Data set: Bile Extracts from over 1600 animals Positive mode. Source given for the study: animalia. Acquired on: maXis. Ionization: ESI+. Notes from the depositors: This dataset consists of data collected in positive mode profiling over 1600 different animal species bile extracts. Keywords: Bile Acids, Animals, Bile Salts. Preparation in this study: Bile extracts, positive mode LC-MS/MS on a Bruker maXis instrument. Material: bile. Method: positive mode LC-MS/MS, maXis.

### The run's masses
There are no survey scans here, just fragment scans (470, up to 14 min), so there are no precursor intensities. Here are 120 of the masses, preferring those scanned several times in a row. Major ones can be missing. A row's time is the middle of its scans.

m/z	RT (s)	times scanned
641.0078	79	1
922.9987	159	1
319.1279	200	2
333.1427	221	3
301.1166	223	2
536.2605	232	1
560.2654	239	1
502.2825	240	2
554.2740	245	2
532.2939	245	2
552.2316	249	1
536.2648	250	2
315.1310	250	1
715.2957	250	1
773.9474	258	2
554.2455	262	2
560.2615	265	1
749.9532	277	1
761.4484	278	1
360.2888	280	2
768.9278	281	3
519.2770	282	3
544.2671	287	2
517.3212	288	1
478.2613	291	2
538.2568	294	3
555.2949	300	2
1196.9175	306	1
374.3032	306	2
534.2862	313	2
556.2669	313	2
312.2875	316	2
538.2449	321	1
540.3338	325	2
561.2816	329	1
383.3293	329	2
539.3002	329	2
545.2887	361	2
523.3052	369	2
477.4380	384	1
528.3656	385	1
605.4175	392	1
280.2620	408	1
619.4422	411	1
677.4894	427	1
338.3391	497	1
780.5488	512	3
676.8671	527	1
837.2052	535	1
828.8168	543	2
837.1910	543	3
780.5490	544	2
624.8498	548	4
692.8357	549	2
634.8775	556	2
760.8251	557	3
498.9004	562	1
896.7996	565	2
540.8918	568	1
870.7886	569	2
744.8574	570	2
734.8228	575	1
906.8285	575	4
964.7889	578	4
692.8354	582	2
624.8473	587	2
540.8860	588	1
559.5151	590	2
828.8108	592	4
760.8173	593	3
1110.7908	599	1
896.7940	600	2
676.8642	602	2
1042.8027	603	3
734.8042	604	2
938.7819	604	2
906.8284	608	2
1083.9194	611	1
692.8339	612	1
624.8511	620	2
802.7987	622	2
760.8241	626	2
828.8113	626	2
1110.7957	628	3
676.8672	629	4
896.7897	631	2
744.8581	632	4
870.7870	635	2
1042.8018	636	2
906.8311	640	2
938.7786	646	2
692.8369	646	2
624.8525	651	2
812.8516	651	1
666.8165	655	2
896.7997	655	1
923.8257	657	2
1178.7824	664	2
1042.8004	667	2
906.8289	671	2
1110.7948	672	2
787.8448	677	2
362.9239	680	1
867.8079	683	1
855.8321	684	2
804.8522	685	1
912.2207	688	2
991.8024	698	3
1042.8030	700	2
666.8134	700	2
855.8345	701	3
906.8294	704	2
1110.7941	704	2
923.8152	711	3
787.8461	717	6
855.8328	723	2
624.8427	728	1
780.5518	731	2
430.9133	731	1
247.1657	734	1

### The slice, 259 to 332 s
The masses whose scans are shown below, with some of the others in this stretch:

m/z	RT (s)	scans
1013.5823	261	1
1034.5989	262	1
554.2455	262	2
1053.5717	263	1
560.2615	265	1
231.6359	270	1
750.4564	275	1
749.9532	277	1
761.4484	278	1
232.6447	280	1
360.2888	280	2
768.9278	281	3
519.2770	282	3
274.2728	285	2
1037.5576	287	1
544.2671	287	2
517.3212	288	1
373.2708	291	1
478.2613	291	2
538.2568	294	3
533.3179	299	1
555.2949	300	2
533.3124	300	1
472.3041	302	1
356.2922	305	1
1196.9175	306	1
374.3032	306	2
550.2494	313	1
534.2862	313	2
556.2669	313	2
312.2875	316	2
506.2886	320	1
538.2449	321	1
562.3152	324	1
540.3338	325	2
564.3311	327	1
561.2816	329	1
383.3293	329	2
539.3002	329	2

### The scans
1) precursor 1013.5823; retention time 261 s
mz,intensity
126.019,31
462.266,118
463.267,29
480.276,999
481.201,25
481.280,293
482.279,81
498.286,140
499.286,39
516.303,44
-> Tentative composition C52H89N2O13S2+. Another ion of the same compound would help confirm this. Confidence 0.52.

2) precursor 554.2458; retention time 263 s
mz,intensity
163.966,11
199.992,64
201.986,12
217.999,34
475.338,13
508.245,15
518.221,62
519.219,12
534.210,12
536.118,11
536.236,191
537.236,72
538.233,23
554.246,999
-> Tentative composition C29H36N3O8+. A better scan would help confirm this. Confidence 0.71.
Peak formulas, by exact mass:
  508.245 C28H34N3O6+ loss of CH2O2
  518.221 C29H32N3O6+ loss of 2 H2O
  536.236 C29H34N3O7+ loss of H2O

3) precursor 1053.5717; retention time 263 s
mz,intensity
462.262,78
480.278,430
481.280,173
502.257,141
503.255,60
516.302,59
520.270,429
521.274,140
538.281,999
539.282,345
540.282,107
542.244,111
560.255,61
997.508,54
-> The ion is C52H90N2NaO14S2+. Some main peaks are unassigned, so the spectrum may be mixed.

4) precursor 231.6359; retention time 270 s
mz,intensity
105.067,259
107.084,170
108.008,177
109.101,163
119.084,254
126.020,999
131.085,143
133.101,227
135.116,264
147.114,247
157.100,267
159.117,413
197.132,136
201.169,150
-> No confident formula. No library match.

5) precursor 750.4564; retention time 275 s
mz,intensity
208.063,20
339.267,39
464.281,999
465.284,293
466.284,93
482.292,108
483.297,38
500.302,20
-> Candidate ion formulas, none certain: C37H69NO12P+ 0.18. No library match.

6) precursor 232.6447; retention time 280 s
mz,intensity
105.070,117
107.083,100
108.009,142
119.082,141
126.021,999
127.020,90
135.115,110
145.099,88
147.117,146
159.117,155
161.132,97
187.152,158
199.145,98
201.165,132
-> No confident formula. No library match.

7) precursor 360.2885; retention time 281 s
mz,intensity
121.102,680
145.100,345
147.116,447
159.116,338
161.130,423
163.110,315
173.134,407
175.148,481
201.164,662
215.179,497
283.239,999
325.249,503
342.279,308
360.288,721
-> Tentatively CC(CC(N)=O)C1CCC2C3C(O)CC4CC(O)CCC4(C)C3CCC12C (C23H39NO3, [M+H-H2O]+). Confidence 0.63.
Possible structures for C23H39NO3 [M+H-H2O]+ (probability):
  63% CC(CC(N)=O)C1CCC2C3C(O)CC4CC(O)CCC4(C)C3CCC12C
  7% CC(CC(N)=O)C1CCC2C3CCC4CC(O)CCC4(C)C3CC(O)C12C
  30% other
Peak formulas, by exact mass:
  121.102 C9H13+
  145.100 C11H13+
  147.116 C11H15+
  159.116 C12H15+
  163.110 C11H15O+
  175.148 C13H19+
  201.164 C15H21+
  215.179 C16H23+
  283.239 C21H31+ loss of C2H7NO2
  325.249 C23H33O+ loss of H2O + NH3
  342.279 C23H36NO+ loss of H2O
  360.288 precursor

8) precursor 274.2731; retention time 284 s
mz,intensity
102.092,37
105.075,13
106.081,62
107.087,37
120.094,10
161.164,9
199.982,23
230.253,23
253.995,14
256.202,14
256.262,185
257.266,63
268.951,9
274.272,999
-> Ion C16H36NO2+, likely [M+H]+ of C16H35NO2; structure open. A better scan would help confirm this. Confidence 0.77.
Possible structures (probability):
  10% Palmitic acid, CCCCCCCCCCCCCCCC(=O)O as [M+NH4]+
  5% Lauryldiethanolamine, CCCCCCCCCCCCN(CCO)CCO as [M+H]+
  85% other
Peak formulas, by exact mass:
  102.092 C5H12NO+
  256.262 C16H34NO+ loss of H2O
  274.272 precursor

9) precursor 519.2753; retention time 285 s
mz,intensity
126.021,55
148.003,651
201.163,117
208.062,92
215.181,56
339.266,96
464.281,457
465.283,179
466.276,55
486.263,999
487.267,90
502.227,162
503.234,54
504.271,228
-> Tentative composition C27H44NaO6S+. Another ion of the same compound would help confirm this. Some main peaks are unassigned, so the spectrum may be mixed.

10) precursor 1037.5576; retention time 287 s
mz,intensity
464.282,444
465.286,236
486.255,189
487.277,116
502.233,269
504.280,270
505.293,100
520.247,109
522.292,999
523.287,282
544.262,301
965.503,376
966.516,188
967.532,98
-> Tentative composition C52H90KN2O12S2+. Another ion of the same compound would help confirm this. Confidence 0.73.
Peak formulas, by exact mass:
  966.516 C49H85KNO11S2+ loss of C3H5NO

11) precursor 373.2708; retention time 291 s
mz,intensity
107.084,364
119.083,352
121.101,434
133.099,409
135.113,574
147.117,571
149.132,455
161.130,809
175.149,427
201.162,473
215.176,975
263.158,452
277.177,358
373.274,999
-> Level 2: C24H40O5 | [M+H-2H2O]+ | CC(CC(O)C(=O)O)C1CCC2C3C(O)CC4CC(O)CCC4(C)C3CCC12C.
Peak formulas, by exact mass:
  107.084 C8H11+
  119.083 C9H11+
  121.101 C9H13+
  133.099 C10H13+
  147.117 C11H15+
  149.132 C11H17+
  161.130 C12H17+
  175.149 C13H19+
  201.162 C15H21+
  215.176 C16H23+
  277.177 C17H25O3+ loss of C7H12
  373.274 precursor

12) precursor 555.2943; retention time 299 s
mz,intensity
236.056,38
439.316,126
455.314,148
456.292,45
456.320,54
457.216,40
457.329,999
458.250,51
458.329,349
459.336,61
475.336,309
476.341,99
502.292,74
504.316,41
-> Ion C27H48NaO8S+, likely [M+Na]+ of C27H48O8S; structure open. Confidence 0.93.
Possible structures for C27H48O8S [M+Na]+ (probability):
  7% CC(CO)C(CCC(C)C1CCC2C3C(O)CC4CC(O)CCC4(C)C3CC(O)C12C)OS(=O)(=O)O (in silico)
  3% CC(CCCC(CO)CO)C1CCC2C3C(O)CC4CC(OS(=O)(=O)O)CCC4(C)C3CC(O)C12C
  90% other
Peak formulas, by exact mass:
  439.316 C24H48NaO3S+
  457.329 C27H46NaO4+ loss of H2O4S
  475.336 C27H48NaO5+ loss of SO3

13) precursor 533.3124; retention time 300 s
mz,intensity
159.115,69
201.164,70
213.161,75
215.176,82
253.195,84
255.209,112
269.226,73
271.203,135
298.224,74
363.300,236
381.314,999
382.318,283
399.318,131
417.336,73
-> Appears at about the same time as scan 12, and together they fit one molecule, C27H48O8S, as [M+Na]+ there and [M+H]+ here. [M+H]+ of C27H48O8S; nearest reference CC(CCCC(C)(O)COS(=O)(=O)O)C1CCC2C3C(O)CC4CC(O)CCC4(C)C3CC(O)C12C, or a close isomer.
Peak formulas, by exact mass:
  159.115 C12H15+
  201.164 C15H21+
  213.161 C16H21+
  215.176 C16H23+
  255.209 C19H27+
  381.314 C24H45OS+
  417.336 C24H49O3S+

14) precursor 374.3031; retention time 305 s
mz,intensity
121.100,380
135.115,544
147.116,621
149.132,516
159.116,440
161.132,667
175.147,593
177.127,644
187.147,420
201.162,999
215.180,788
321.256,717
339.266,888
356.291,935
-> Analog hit: glycodeoxycholic acid | CC(CCC(=O)NCC(=O)O)C1CCC2C3CCC4CC(O)CCC4(C)C3CC(O)C12C | [M+H-H2O]+ | delta -58.0055 | -C2H2O2. Ion formula C24H40NO2+. The scaffold is a hypothesis.
Peak formulas, by exact mass:
  121.100 C9H13+
  135.115 C10H15+
  147.116 C11H15+
  149.132 C11H17+
  159.116 C12H15+
  161.132 C12H17+
  175.147 C13H19+
  177.127 C12H17O+
  187.147 C14H19+
  201.162 C15H21+
  215.180 C16H23+
  321.256 C24H33+ loss of 2 H2O + NH3
  339.266 C24H35O+ loss of H2O + NH3
  356.291 C24H38NO+ loss of H2O

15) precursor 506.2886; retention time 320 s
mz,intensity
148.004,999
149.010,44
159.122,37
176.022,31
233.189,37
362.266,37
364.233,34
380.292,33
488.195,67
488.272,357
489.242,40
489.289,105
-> Ion C26H45NNaO5S+, likely [M+Na]+ of C26H45NO5S; structure open. Confidence 0.98. Class: Steroids and steroid derivatives.
Possible structures for C26H45NO5S [M+Na]+ (probability):
  8% CC(CCC(=O)NCCS(=O)(=O)O)C1CCC2C3C(O)CC4CCCCC4(C)C3CCC12C
  4% CC(CCC(=O)NCCS(=O)(=O)O)C1CCC2C3CCC4CC(O)CCC4(C)C3CC(C)C12
  88% other

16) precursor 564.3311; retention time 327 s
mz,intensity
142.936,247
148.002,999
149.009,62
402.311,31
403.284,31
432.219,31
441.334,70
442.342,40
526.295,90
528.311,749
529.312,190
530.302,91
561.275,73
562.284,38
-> Ion C29H51NNaO6S+, likely [M+Na]+ of C29H51NO6S; structure open. Confidence 0.96.
Possible structures for C29H51NO6S [M+Na]+ (probability):
  10% 3alpha,7alpha-dihydroxy-5beta-cholestan-26-oyl taurine, CC(CCCC(C)C1CCC2C3C(O)CC4CC(O)CCC4(C)C3CCC12C)C(=O)NCCS(=O)(=O)O
  3% CC(C)OC1CCC2(C)C(C1)CC(O)C1C2CCC2(C)C(C(C)CCC(=O)NCCS(=O)(=O)O)CCC12
  87% other
Peak formulas, by exact mass:
  442.342 C27H49NNaS+

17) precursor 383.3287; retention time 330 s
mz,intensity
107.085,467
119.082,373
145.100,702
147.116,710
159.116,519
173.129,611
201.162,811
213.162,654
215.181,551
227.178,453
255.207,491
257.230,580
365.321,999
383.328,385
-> The ion is C27H43O+. Confidence 1.00.
Peak formulas, by exact mass:
  107.085 C8H11+
  145.100 C11H13+
  147.116 C11H15+
  159.116 C12H15+
  201.162 C15H21+
  213.162 C16H21+
  227.178 C17H23+
  255.207 C19H27+
  365.321 C27H41+ loss of H2O
  383.328 precursor

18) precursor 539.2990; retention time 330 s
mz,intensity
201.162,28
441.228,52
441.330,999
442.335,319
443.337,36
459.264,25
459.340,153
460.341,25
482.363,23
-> Ion C27H48NaO7S+, likely [M+Na]+ of C27H48O7S; structure open. Confidence 0.99.
Peak formulas, by exact mass:
  441.330 C27H46NaO3+ loss of H2O4S
  459.340 C27H48NaO4+ loss of SO3

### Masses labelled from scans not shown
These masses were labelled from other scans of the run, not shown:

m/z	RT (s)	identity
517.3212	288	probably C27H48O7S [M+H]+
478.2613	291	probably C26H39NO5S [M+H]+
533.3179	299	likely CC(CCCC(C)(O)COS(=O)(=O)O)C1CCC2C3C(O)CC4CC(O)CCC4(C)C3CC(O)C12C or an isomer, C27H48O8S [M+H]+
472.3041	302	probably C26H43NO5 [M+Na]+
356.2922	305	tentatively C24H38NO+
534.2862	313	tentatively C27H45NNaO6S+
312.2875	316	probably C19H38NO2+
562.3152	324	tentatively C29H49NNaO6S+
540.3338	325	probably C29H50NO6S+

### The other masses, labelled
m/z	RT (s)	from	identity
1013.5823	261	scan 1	tentatively C52H89N2O13S2+
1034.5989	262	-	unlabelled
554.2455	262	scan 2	tentatively C29H36N3O8+
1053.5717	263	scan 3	probably C52H90N2NaO14S2+ (the spectrum may be mixed)
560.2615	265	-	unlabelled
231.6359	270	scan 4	unlabelled
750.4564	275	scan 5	unlabelled
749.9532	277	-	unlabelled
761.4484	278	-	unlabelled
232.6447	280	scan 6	unlabelled
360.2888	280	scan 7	tentatively CC(CC(N)=O)C1CCC2C3C(O)CC4CC(O)CCC4(C)C3CCC12C, C23H39NO3 [M+H-H2O]+
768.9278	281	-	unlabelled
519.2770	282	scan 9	tentatively C27H44NaO6S+ (the spectrum may be mixed)
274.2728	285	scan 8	probably C16H35NO2 [M+H]+
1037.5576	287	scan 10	tentatively C52H90KN2O12S2+
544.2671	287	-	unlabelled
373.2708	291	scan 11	putatively CC(CC(O)C(=O)O)C1CCC2C3C(O)CC4CC(O)CCC4(C)C3CCC12C, C24H40O5 [M+H-2H2O]+
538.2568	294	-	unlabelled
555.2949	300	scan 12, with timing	probably [M+Na]+ of the molecule that gives 533.3124 (C27H48O8S)
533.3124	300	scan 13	tentatively CC(CCCC(C)(O)COS(=O)(=O)O)C1CCC2C3C(O)CC4CC(O)CCC4(C)C3CC(O)C12C or an isomer, C27H48O8S [M+H]+
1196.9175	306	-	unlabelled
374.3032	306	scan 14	C24H40NO2+
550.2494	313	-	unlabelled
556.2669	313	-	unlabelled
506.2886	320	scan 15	probably C26H45NO5S [M+Na]+
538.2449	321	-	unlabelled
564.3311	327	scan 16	probably C29H51NO6S [M+Na]+
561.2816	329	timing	probably [M+2Na-H]+ of the molecule that gives 539.3002 (C27H48O7S)
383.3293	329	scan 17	C27H43O+
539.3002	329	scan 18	probably C27H48O7S [M+Na]+

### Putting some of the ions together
- At 300 s, 2 masses probably come from one molecule, tentatively CC(CCCC(C)(O)COS(=O)(=O)O)C1CCC2C3C(O)CC4CC(O)CCC4(C)C3CC(O)C12C or an isomer (C27H48O8S): 533.3124 [M+H]+ and 555.2949 [M+Na]+.
- At 329 s, 2 masses probably come from one molecule, C27H48O7S: 539.3002 [M+Na]+ and 561.2816 [M+2Na-H]+.